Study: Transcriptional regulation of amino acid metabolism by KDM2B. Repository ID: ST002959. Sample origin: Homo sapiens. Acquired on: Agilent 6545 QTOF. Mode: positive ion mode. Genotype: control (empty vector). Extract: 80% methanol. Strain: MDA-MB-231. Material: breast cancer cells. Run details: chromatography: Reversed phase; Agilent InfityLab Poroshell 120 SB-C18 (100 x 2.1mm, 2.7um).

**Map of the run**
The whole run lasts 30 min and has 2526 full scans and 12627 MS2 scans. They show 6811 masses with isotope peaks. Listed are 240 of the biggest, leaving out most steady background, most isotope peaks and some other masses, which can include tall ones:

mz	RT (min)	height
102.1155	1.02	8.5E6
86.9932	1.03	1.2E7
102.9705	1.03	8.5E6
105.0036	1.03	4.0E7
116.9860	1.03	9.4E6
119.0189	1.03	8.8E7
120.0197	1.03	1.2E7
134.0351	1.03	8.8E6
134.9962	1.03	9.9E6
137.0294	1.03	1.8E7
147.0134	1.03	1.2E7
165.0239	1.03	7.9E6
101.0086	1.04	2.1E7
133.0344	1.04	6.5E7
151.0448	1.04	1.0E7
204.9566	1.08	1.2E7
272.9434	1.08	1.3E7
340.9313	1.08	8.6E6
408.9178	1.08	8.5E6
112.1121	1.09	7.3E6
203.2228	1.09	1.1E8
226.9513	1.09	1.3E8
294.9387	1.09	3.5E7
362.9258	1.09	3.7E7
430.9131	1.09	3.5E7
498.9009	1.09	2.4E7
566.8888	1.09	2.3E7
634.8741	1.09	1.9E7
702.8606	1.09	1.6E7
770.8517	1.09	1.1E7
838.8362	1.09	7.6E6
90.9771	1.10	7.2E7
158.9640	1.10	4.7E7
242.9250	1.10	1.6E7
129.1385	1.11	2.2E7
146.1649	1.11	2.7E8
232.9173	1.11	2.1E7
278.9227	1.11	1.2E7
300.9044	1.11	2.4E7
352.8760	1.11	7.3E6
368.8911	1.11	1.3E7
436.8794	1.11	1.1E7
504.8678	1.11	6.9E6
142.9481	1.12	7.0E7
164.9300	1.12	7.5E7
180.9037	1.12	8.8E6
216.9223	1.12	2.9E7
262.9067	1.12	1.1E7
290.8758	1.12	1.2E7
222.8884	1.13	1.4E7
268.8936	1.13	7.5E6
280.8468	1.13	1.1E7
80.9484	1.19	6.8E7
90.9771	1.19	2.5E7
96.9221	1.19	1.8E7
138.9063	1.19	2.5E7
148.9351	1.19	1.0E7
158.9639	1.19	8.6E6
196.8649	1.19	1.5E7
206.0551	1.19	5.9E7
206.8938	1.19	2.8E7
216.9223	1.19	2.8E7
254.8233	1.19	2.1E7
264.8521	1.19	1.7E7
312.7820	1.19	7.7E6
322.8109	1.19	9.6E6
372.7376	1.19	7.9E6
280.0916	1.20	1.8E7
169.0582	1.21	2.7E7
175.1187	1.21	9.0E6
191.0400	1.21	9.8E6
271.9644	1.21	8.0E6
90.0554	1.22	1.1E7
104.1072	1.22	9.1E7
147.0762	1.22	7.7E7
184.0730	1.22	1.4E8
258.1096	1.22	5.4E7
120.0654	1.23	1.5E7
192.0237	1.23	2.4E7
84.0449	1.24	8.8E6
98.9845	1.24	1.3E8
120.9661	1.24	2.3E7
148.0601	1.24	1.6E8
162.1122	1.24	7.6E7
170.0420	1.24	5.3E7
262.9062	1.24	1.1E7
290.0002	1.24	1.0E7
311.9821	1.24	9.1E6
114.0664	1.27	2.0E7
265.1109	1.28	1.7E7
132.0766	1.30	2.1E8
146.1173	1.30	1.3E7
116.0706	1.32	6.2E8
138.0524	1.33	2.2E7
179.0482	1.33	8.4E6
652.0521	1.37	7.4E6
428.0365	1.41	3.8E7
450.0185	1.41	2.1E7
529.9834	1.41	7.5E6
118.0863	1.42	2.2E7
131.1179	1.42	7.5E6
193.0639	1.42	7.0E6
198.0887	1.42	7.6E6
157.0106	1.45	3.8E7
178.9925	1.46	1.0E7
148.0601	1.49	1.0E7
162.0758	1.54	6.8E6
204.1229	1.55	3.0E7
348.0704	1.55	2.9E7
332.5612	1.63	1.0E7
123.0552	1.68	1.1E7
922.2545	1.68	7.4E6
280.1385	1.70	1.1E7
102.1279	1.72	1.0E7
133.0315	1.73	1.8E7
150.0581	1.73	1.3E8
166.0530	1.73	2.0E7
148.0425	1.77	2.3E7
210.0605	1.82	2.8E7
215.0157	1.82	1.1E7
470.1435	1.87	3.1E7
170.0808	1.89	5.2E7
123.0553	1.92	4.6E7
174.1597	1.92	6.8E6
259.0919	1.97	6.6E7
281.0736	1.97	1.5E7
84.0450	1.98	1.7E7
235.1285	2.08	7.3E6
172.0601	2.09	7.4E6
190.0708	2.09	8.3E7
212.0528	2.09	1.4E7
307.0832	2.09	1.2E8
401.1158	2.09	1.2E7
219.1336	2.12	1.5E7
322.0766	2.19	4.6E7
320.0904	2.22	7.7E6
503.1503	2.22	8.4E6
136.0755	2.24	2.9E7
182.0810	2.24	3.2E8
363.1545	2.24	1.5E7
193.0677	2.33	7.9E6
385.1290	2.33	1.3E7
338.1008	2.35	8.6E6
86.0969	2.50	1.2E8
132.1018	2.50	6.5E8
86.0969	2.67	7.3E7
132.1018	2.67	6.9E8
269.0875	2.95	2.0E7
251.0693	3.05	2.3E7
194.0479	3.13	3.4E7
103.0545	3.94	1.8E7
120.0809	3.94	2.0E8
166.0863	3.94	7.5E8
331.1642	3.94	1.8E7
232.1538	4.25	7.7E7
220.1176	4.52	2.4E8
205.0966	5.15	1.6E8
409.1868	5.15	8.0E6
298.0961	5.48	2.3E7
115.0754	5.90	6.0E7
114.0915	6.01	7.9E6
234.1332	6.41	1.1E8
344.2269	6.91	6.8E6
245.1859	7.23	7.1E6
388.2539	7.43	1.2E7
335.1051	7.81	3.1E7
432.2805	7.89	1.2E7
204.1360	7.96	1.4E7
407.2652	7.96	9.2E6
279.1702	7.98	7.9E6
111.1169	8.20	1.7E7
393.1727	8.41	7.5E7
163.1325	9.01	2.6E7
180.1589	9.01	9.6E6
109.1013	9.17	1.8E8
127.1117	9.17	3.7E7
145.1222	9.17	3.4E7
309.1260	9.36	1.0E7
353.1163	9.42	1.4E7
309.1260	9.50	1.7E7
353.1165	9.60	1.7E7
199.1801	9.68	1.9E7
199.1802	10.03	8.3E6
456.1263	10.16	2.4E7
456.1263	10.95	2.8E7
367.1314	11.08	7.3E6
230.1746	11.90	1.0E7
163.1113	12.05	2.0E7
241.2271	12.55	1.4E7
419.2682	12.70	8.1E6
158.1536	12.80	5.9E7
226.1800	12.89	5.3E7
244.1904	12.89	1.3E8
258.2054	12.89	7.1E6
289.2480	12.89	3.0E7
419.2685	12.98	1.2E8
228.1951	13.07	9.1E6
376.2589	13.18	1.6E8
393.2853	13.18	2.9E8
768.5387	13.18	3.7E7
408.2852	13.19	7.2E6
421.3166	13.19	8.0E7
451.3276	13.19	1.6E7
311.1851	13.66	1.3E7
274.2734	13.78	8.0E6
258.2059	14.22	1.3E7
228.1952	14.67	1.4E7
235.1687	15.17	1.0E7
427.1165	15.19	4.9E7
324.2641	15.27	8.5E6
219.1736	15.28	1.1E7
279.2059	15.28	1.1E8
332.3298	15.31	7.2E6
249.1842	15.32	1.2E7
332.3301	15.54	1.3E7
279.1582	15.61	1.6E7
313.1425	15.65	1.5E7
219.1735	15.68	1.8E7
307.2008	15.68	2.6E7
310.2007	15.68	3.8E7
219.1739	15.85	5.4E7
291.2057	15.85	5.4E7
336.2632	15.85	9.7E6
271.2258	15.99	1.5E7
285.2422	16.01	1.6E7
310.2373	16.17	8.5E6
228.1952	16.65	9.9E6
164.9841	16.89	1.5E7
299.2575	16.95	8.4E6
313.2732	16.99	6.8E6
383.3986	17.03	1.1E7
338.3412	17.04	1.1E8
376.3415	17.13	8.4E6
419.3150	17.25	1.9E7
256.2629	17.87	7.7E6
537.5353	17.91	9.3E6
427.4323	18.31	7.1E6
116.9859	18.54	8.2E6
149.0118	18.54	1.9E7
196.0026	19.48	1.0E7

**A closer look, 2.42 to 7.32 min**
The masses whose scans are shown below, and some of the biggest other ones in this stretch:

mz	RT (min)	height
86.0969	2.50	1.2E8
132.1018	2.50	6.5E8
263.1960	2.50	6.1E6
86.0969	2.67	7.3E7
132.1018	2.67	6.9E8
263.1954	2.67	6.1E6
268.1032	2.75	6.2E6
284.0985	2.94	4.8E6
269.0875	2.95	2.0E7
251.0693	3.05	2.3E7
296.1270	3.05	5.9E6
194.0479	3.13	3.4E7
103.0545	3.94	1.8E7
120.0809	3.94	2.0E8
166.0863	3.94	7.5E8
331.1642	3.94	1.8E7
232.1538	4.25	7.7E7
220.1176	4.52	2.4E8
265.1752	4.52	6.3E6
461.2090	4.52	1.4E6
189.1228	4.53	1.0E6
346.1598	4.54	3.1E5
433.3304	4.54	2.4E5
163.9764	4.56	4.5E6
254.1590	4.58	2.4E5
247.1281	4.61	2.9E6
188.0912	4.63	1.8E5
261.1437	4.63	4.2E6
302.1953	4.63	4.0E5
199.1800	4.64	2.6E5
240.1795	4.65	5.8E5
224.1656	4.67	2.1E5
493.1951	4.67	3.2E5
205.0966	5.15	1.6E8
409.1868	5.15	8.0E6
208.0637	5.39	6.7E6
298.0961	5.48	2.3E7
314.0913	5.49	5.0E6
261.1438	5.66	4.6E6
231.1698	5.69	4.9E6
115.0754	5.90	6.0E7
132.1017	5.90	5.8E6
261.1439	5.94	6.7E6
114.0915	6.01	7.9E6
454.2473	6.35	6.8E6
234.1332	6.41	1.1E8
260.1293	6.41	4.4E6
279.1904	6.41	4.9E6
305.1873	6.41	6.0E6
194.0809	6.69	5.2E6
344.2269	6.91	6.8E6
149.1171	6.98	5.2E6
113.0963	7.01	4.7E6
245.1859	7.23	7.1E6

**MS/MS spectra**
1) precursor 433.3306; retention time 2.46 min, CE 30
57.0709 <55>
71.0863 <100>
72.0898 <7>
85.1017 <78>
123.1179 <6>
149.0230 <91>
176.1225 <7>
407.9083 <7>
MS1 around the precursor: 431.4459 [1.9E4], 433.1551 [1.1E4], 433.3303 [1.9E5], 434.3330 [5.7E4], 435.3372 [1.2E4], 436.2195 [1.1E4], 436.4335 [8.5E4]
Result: C27H45O4+; most likely C27H44O4 as [M+H]+. No structure assigned.
Peak assignments:
- 57.0709 C4H9+
- 71.0863 C5H11+
- 85.1017 C6H13+
- 123.1179 C9H15+
- 149.0230 C8H5O3+
Structure candidates for C27H44O4 [M+H]+, most likely first:
- 0.14 CC(C)CCCCCCCOC(=O)c1ccccc1C(=O)OCCCCCCC(C)C
- 0.09 2-O-decyl 1-O-nonyl benzene-1,2-dicarboxylate, CCCCCCCCCCOC(=O)c1ccccc1C(=O)OCCCCCCCCC
- 0.77 not listed

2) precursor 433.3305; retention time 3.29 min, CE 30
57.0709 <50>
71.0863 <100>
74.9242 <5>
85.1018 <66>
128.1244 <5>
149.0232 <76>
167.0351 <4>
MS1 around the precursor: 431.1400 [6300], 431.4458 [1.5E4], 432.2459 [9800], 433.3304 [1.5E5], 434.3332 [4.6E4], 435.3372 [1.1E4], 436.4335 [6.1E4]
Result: C27H45O4+; most likely C27H44O4 as [M+H]+. No structure assigned. Class: Benzene and substituted derivatives.
Peak assignments:
- 57.0709 C4H9+
- 71.0863 C5H11+
- 85.1018 C6H13+
- 149.0232 C8H5O3+
- 167.0351 C8H7O4+
Structure candidates for C27H44O4 [M+H]+, most likely first:
- 0.14 CC(C)CCCCCCCOC(=O)c1ccccc1C(=O)OCCCCCCC(C)C
- 0.09 2-O-decyl 1-O-nonyl benzene-1,2-dicarboxylate, CCCCCCCCCCOC(=O)c1ccccc1C(=O)OCCCCCCCCC
- 0.77 not listed

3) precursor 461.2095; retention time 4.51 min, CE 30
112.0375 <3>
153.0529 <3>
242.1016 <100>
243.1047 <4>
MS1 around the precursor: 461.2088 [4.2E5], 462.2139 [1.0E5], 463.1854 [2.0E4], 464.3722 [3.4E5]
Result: Ion formula C18H34N2NaO10+; adduct and structure open.
Peak assignments:
- 242.1016 C9H17NNaO5+

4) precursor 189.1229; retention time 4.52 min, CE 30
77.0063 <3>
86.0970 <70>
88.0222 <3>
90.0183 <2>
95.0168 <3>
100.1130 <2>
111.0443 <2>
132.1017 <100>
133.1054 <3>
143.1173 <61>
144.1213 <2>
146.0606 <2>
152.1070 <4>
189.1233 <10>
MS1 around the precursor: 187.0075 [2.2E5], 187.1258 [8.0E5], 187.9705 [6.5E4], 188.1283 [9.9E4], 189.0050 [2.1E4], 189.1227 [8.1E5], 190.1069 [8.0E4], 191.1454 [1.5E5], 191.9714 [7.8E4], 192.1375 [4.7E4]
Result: C8H17N2O3+; most likely C8H16N2O3 as [M+H]+. No structure assigned. Class: Carboxylic acids and derivatives.
Peak assignments:
- 86.0970 C5H12N+ (loss of C3H5NO3)
- 132.1017 C6H14NO2+ (loss of C2H3NO)
- 189.1233 C8H17N2O3+ (precursor)
Structure candidates for C8H16N2O3 [M+H]+, most likely first:
- 0.15 Gly-Ile, CCC(C)C(NC(=O)CN)C(=O)O
- 0.12 Gly-Leu, CC(C)CC(NC(=O)CN)C(=O)O
- 0.73 not listed

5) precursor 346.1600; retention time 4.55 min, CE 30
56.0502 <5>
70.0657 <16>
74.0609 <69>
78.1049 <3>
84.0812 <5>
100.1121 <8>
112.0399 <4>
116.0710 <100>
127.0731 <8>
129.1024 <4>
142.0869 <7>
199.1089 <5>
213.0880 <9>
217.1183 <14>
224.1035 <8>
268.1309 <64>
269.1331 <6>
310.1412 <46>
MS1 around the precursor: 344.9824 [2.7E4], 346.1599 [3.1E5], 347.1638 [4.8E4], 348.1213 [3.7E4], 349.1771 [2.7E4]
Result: C14H24N3O7+; most likely C14H23N3O7 as [M+H]+. No structure assigned.
Peak assignments:
- 56.0502 C3H6N+
- 70.0657 C4H8N+
- 74.0609 C3H8NO+
- 84.0812 C5H10N+
- 100.1121 C6H14N+
- 116.0710 C5H10NO2+
- 142.0869 C7H12NO2+
- 199.1089 C9H15N2O3+ (loss of C5H9NO4)
- 213.0880 C9H13N2O4+ (loss of C5H11NO3)
- 217.1183 C9H17N2O4+ (loss of C5H7NO3)
- 224.1035 C10H14N3O3+ (loss of C4H10O4)
- 268.1309 C12H18N3O4+ (loss of C2H6O3)
- 310.1412 C14H20N3O5+ (loss of 2 H2O)

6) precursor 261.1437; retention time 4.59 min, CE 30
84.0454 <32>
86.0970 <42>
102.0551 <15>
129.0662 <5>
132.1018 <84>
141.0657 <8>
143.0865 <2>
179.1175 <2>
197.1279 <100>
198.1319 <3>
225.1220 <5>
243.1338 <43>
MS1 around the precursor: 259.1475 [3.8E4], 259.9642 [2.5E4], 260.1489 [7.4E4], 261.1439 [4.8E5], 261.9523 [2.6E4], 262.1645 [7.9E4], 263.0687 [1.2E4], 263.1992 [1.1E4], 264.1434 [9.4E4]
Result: C11H21N2O5+; most likely C11H20N2O5 as [M+H]+. No structure assigned.
Peak assignments:
- 84.0454 C4H6NO+ (loss of C7H15NO4)
- 86.0970 C5H12N+ (loss of C6H9NO5)
- 102.0551 C4H8NO2+ (loss of C7H13NO3)
- 129.0662 C5H9N2O2+ (loss of C6H12O3)
- 132.1018 C6H14NO2+ (loss of C5H7NO3)
- 141.0657 C6H9N2O2+ (loss of C5H12O3)
- 243.1338 C11H19N2O4+ (loss of H2O)
Structure candidates for C11H20N2O5 [M+H]+, most likely first:
- 0.50 Glu-Leu, CC(C)CC(NC(=O)C(N)CCC(=O)O)C(=O)O
- 0.04 glutamylisoleucine, CCC(C)C(NC(=O)C(N)CCC(=O)O)C(=O)O
- 0.46 not listed

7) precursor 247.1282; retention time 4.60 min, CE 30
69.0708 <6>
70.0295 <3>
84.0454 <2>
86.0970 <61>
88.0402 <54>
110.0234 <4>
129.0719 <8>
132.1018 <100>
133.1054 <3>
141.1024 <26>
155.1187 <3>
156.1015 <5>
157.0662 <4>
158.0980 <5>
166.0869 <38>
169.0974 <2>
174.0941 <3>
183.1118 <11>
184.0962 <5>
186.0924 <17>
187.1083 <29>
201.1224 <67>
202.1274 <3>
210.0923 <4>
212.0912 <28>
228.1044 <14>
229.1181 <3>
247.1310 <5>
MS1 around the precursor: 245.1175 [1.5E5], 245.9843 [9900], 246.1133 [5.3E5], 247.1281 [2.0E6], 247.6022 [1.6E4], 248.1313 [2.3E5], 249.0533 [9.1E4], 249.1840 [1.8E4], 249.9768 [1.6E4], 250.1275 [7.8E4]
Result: [M+H]+ of C10H18N2O5; a weak lead is aspartylleucine, CC(C)CC(NC(=O)C(N)CC(=O)O)C(=O)O or something close to it.
Peak assignments:
- 69.0708 C5H9+ (loss of C5H10N2O5)
- 86.0970 C5H12N+ (loss of C5H7NO5)
- 88.0402 C3H6NO2+ (loss of C7H13NO3)
- 132.1018 C6H14NO2+ (loss of C4H5NO3)
- 141.1024 C7H13N2O+ (loss of C3H6O4)
- 156.1015 C8H14NO2+ (loss of C2H5NO3)
- 166.0869 C9H12NO2+
- 187.1083 C8H15N2O3+ (loss of C2H4O2)
- 247.1310 C10H19N2O5+ (precursor)

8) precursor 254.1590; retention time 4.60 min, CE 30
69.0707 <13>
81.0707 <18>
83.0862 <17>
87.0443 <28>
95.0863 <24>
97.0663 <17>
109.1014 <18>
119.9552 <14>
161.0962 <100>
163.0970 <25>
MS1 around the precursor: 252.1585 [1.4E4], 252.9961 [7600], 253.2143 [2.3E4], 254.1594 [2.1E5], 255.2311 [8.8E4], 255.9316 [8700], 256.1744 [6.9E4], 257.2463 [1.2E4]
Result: Tentative composition C10H24NO6+. This spectrum alone may not be enough to confirm it.
Peak assignments:
- 69.0707 C5H9+
- 81.0707 C6H9+
- 83.0862 C6H11+
- 87.0443 C4H7O2+
- 95.0863 C7H11+
- 109.1014 C8H13+
- 163.0970 C7H15O4+ (loss of C3H9NO2)

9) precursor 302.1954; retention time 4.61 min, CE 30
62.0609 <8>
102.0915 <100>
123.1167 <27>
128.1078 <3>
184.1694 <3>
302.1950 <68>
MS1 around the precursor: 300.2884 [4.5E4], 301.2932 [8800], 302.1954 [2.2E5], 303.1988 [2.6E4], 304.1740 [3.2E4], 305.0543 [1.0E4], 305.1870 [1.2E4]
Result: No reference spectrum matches. Ranked ion formulas (unconfirmed): C15H28NO5+ 0.88. If C15H28NO5+: assigned product ions: 123.1167 C9H15+, 102.0915 C5H12NO+, 62.0609 C2H8NO+.

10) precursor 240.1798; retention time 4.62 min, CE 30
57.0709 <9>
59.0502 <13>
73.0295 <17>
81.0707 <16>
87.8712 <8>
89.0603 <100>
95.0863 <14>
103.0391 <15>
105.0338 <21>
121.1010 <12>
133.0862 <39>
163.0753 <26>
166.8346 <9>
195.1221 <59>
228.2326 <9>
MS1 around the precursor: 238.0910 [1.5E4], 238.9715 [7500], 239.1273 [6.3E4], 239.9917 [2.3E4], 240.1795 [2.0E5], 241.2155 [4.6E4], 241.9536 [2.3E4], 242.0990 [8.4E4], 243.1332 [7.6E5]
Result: [M+NH4]+ of C10H22O5; best candidate, uncertain: 3,6,9,12-Tetraoxatetradecan-1-ol, CCOCCOCCOCCOCCO. A better scan would help confirm this.
Peak assignments:
- 57.0709 C4H9+
- 59.0502 C3H7O+
- 73.0295 C3H5O2+
- 81.0707 C6H9+
- 89.0603 C4H9O2+
- 95.0863 C7H11+
- 103.0391 C4H7O3+
- 121.1010 C9H13+
Structure candidates for C10H22O5 [M+NH4]+, most likely first:
- 0.68 3,6,9,12-Tetraoxatetradecan-1-ol, CCOCCOCCOCCOCCO
- 0.32 not listed

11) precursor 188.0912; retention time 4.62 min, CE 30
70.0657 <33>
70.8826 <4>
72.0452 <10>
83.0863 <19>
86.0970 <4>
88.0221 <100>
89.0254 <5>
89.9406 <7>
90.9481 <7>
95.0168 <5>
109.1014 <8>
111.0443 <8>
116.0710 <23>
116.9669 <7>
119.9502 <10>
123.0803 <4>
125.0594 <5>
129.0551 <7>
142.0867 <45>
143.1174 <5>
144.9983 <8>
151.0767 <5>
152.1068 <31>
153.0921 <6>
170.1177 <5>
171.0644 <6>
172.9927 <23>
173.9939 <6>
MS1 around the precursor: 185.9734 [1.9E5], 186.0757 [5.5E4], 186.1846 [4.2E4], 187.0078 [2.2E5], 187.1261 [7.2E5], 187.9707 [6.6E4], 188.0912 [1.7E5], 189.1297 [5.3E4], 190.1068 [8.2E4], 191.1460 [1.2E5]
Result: C8H14NO4+; most likely C8H13NO4 as [M+H]+. No structure assigned.

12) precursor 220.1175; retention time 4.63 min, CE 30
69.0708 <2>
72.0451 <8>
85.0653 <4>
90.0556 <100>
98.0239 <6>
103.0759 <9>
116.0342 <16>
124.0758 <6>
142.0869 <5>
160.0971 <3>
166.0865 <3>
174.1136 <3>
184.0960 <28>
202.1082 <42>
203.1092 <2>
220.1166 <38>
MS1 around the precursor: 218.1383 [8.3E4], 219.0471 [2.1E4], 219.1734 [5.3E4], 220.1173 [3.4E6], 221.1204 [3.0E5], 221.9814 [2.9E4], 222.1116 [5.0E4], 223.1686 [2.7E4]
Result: pantothenic acid, C9H17NO5, [M+H]+, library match (level 2). SMILES CC(C)(CO)C(O)C(=O)NCCC(=O)O.
Peak assignments:
- 69.0708 C5H9+ (loss of C4H9NO5)
- 72.0451 C3H6NO+ (loss of C6H12O4)
- 85.0653 C5H9O+ (loss of C4H9NO4)
- 90.0556 C3H8NO2+ (loss of C6H10O3)
- 98.0239 C4H4NO2+
- 103.0759 C5H11O2+ from *C(O)C(C)(C)CO
- 116.0342 C4H6NO3+ from *C(=O)NCCC(=O)O
- 124.0758 C7H10NO+
- 142.0869 C7H12NO2+ (loss of C2H6O3)
- 160.0971 C7H14NO3+ from *CNC(=O)C(O)C(C)(C)CO
- 166.0865 C9H12NO2+ (loss of 3 H2O)
- 174.1136 C8H16NO3+ (loss of CH2O2)
- 202.1082 C9H16NO4+ (loss of H2O)
- 220.1166 C9H18NO5+ (precursor)

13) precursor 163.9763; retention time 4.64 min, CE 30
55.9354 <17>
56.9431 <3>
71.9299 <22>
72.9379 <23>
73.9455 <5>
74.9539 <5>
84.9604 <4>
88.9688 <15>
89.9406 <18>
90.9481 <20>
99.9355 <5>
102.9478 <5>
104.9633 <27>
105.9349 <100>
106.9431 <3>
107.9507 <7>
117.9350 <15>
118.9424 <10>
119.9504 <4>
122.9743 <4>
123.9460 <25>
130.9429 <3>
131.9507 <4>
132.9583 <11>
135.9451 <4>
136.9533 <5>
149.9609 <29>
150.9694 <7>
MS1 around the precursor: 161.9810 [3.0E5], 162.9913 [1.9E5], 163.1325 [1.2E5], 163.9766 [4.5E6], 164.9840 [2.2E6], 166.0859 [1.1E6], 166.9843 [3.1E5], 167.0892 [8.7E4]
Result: Likely inorganic or metal-containing ion.

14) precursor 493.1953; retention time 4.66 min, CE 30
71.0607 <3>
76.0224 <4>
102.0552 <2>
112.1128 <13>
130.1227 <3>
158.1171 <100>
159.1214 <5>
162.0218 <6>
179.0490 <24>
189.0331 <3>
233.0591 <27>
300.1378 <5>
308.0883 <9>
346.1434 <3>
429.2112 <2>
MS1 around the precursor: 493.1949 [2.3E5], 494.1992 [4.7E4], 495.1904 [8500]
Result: Tentative composition C19H33N4O9S+.
Peak assignments:
- 112.1128 C7H14N+
- 300.1378 C13H22N3O3S+ (loss of C6H11NO6)

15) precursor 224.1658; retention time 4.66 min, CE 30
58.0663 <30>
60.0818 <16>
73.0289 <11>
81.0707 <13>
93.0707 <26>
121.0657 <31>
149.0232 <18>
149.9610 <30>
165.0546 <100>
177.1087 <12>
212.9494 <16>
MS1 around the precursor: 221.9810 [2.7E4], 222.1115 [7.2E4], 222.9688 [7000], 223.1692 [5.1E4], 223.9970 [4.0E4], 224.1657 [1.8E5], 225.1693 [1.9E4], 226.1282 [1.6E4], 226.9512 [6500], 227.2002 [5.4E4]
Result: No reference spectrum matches. No formula scored well. By mass alone: 121.0657 C8H9O+, 93.0707 C7H9+, 81.0707 C6H9+, 73.0289 C3H5O2+.

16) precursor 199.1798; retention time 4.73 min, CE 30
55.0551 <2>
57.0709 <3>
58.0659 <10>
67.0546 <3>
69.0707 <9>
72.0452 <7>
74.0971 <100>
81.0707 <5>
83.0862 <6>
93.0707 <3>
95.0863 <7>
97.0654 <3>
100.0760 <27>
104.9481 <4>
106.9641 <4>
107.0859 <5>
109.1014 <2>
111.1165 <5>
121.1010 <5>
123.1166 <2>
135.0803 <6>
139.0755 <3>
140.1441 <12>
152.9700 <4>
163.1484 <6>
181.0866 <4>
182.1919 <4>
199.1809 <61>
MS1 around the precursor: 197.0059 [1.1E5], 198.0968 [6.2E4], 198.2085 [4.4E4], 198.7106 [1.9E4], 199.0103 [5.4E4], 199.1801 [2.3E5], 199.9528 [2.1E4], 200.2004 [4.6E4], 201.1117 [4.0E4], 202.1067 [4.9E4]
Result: Tentative composition C11H23N2O+.
Peak assignments:
- 58.0659 C3H8N+ (loss of C8H15NO)
- 69.0707 C5H9+ (loss of C6H14N2O)
- 72.0452 C3H6NO+ (loss of C8H17N)
- 74.0971 C4H12N+ (loss of C7H11NO)
- 81.0707 C6H9+ (loss of C5H14N2O)
- 83.0862 C6H11+ (loss of C5H12N2O)
- 95.0863 C7H11+ (loss of C4H12N2O)
- 100.0760 C5H10NO+ (loss of C6H13N)
- 107.0859 C8H11+
- 111.1165 C8H15+ (loss of C3H8N2O)
- 121.1010 C9H13+
- 140.1441 C9H18N+ (loss of C2H5NO)
- 199.1809 C11H23N2O+ (precursor)

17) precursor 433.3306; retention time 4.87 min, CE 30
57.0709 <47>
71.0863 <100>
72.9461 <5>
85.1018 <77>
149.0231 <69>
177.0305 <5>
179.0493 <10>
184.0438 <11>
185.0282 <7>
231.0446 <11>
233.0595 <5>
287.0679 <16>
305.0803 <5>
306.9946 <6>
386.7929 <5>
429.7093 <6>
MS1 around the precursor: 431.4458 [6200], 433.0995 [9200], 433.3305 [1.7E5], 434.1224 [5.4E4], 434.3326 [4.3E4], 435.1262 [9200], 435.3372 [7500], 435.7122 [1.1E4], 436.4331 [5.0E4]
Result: C27H45O4+; most likely C27H44O4 as [M+H]+. No structure assigned. Class: Benzene and substituted derivatives.
Peak assignments:
- 57.0709 C4H9+
- 71.0863 C5H11+
- 85.1018 C6H13+
- 149.0231 C8H5O3+
Structure candidates for C27H44O4 [M+H]+, most likely first:
- 0.14 CC(C)CCCCCCCOC(=O)c1ccccc1C(=O)OCCCCCCC(C)C
- 0.09 2-O-decyl 1-O-nonyl benzene-1,2-dicarboxylate, CCCCCCCCCCOC(=O)c1ccccc1C(=O)OCCCCCCCCC
- 0.77 not listed

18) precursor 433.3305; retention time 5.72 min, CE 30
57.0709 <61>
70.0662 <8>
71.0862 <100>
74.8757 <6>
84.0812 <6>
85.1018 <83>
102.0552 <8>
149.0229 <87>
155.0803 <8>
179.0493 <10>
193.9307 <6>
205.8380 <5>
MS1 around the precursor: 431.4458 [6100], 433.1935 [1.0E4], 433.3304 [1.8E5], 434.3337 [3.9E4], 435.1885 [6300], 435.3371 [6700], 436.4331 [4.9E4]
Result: C27H45O4+; most likely C27H44O4 as [M+H]+. No structure assigned.
Peak assignments:
- 57.0709 C4H9+
- 71.0862 C5H11+
- 85.1018 C6H13+
- 149.0229 C8H5O3+
Structure candidates for C27H44O4 [M+H]+, most likely first:
- 0.14 CC(C)CCCCCCCOC(=O)c1ccccc1C(=O)OCCCCCCC(C)C
- 0.09 2-O-decyl 1-O-nonyl benzene-1,2-dicarboxylate, CCCCCCCCCCOC(=O)c1ccccc1C(=O)OCCCCCCCCC
- 0.77 not listed

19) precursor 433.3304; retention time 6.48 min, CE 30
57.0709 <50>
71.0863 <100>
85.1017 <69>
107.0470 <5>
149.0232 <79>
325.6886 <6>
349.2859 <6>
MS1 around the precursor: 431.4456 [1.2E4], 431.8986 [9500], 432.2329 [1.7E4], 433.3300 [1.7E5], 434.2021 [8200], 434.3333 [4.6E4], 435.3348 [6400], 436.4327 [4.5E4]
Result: C27H45O4+; most likely C27H44O4 as [M+H]+. No structure assigned.
Peak assignments:
- 57.0709 C4H9+
- 71.0863 C5H11+
- 85.1017 C6H13+
- 149.0232 C8H5O3+
Structure candidates for C27H44O4 [M+H]+, most likely first:
- 0.14 CC(C)CCCCCCCOC(=O)c1ccccc1C(=O)OCCCCCCC(C)C
- 0.09 2-O-decyl 1-O-nonyl benzene-1,2-dicarboxylate, CCCCCCCCCCOC(=O)c1ccccc1C(=O)OCCCCCCCCC
- 0.77 not listed

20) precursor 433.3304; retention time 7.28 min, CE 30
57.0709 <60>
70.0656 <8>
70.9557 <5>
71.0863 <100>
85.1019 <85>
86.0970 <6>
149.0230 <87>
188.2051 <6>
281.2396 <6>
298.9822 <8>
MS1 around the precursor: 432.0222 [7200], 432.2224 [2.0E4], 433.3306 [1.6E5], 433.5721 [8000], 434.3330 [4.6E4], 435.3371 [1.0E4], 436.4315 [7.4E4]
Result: [M+H]+ of C27H44O4; a weak lead is CCCCCCCCCCOC(=O)c1ccccc1C(=O)OCCC(C)CC(C)(C)C or something close to it. A better scan would help confirm this.
Peak assignments:
- 57.0709 C4H9+
- 71.0863 C5H11+
- 85.1019 C6H13+
- 149.0230 C8H5O3+

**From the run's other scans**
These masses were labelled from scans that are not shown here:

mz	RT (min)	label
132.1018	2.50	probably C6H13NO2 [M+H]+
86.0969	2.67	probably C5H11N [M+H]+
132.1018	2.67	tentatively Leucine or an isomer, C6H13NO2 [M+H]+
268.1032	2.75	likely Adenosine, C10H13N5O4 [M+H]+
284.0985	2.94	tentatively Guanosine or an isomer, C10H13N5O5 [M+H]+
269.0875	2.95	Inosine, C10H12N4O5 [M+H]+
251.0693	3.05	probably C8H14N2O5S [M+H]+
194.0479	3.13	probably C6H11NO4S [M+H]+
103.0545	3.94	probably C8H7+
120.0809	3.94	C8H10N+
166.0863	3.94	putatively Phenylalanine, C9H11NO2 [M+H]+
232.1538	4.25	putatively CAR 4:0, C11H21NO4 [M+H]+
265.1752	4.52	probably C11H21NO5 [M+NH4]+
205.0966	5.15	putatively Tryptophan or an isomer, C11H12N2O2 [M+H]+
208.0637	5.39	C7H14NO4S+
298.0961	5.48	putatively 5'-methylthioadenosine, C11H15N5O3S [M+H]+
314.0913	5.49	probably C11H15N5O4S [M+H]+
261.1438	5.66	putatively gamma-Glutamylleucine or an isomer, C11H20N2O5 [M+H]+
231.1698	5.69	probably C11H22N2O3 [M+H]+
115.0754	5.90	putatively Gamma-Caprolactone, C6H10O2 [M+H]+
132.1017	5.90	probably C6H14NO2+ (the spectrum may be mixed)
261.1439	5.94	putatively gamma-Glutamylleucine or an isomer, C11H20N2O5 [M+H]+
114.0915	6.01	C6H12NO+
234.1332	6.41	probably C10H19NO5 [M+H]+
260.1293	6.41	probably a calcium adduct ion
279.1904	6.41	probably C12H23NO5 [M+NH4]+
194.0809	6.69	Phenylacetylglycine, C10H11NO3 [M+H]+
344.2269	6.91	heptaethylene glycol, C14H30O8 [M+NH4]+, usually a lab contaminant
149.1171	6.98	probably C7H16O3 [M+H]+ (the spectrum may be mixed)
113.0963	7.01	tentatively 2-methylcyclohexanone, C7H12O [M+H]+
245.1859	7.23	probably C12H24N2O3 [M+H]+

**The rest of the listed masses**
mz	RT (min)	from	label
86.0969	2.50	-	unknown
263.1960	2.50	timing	probably [2M+H]+ of the molecule that gives 132.1018 (C6H13NO2)
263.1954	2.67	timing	probably [2M+H]+ of the molecule that gives 132.1018 (tentatively Leucine or an isomer)
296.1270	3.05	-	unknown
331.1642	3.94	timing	probably [2M+H]+ of the molecule that gives 166.0863 (putatively Phenylalanine)
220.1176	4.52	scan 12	putatively pantothenic acid, C9H17NO5 [M+H]+
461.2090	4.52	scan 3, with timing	probably [2M+Na]+ of the molecule that gives 220.1176 (putatively pantothenic acid)
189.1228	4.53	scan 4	probably C8H16N2O3 [M+H]+
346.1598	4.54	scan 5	probably C14H23N3O7 [M+H]+
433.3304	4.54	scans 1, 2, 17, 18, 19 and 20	tentatively CCCCCCCCCCOC(=O)c1ccccc1C(=O)OCCC(C)CC(C)(C)C or an isomer, C27H44O4 [M+H]+, usually a lab contaminant
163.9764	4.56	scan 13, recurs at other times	probably an inorganic or metal-containing ion (perhaps background, or a peak's tail)
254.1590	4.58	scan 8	tentatively C10H24NO6+
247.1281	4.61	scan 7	tentatively aspartylleucine or an isomer, C10H18N2O5 [M+H]+
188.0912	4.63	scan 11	probably C8H13NO4 [M+H]+
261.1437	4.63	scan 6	probably C11H20N2O5 [M+H]+
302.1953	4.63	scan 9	unknown
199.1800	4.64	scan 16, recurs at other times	tentatively C11H23N2O+ (perhaps background, or a peak's tail)
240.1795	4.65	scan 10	tentatively 3,6,9,12-Tetraoxatetradecan-1-ol, C10H22O5 [M+NH4]+, usually a lab contaminant
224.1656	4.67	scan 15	unknown
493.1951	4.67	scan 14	tentatively C19H33N4O9S+
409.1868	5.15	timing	probably [2M+H]+ of the molecule that gives 205.0966 (putatively Tryptophan or an isomer)
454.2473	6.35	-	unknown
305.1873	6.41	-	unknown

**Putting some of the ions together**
- At 2.50 min, 2 masses probably come from one molecule, C6H13NO2: 132.1018 [M+H]+ and 263.1960 [2M+H]+.
- At 2.67 min, 2 masses probably come from one molecule, tentatively Leucine or an isomer (C6H13NO2): 132.1018 [M+H]+ and 263.1954 [2M+H]+.
- At 3.94 min, 2 masses probably come from one molecule, putatively Phenylalanine (C9H11NO2): 166.0863 [M+H]+ and 331.1642 [2M+H]+.
- At 4.52 min, 2 masses probably come from one molecule, putatively pantothenic acid (C9H17NO5): 220.1176 [M+H]+ and 461.2090 [2M+Na]+.
- At 5.15 min, 2 masses probably come from one molecule, putatively Tryptophan or an isomer (C11H12N2O2): 205.0966 [M+H]+ and 409.1868 [2M+H]+.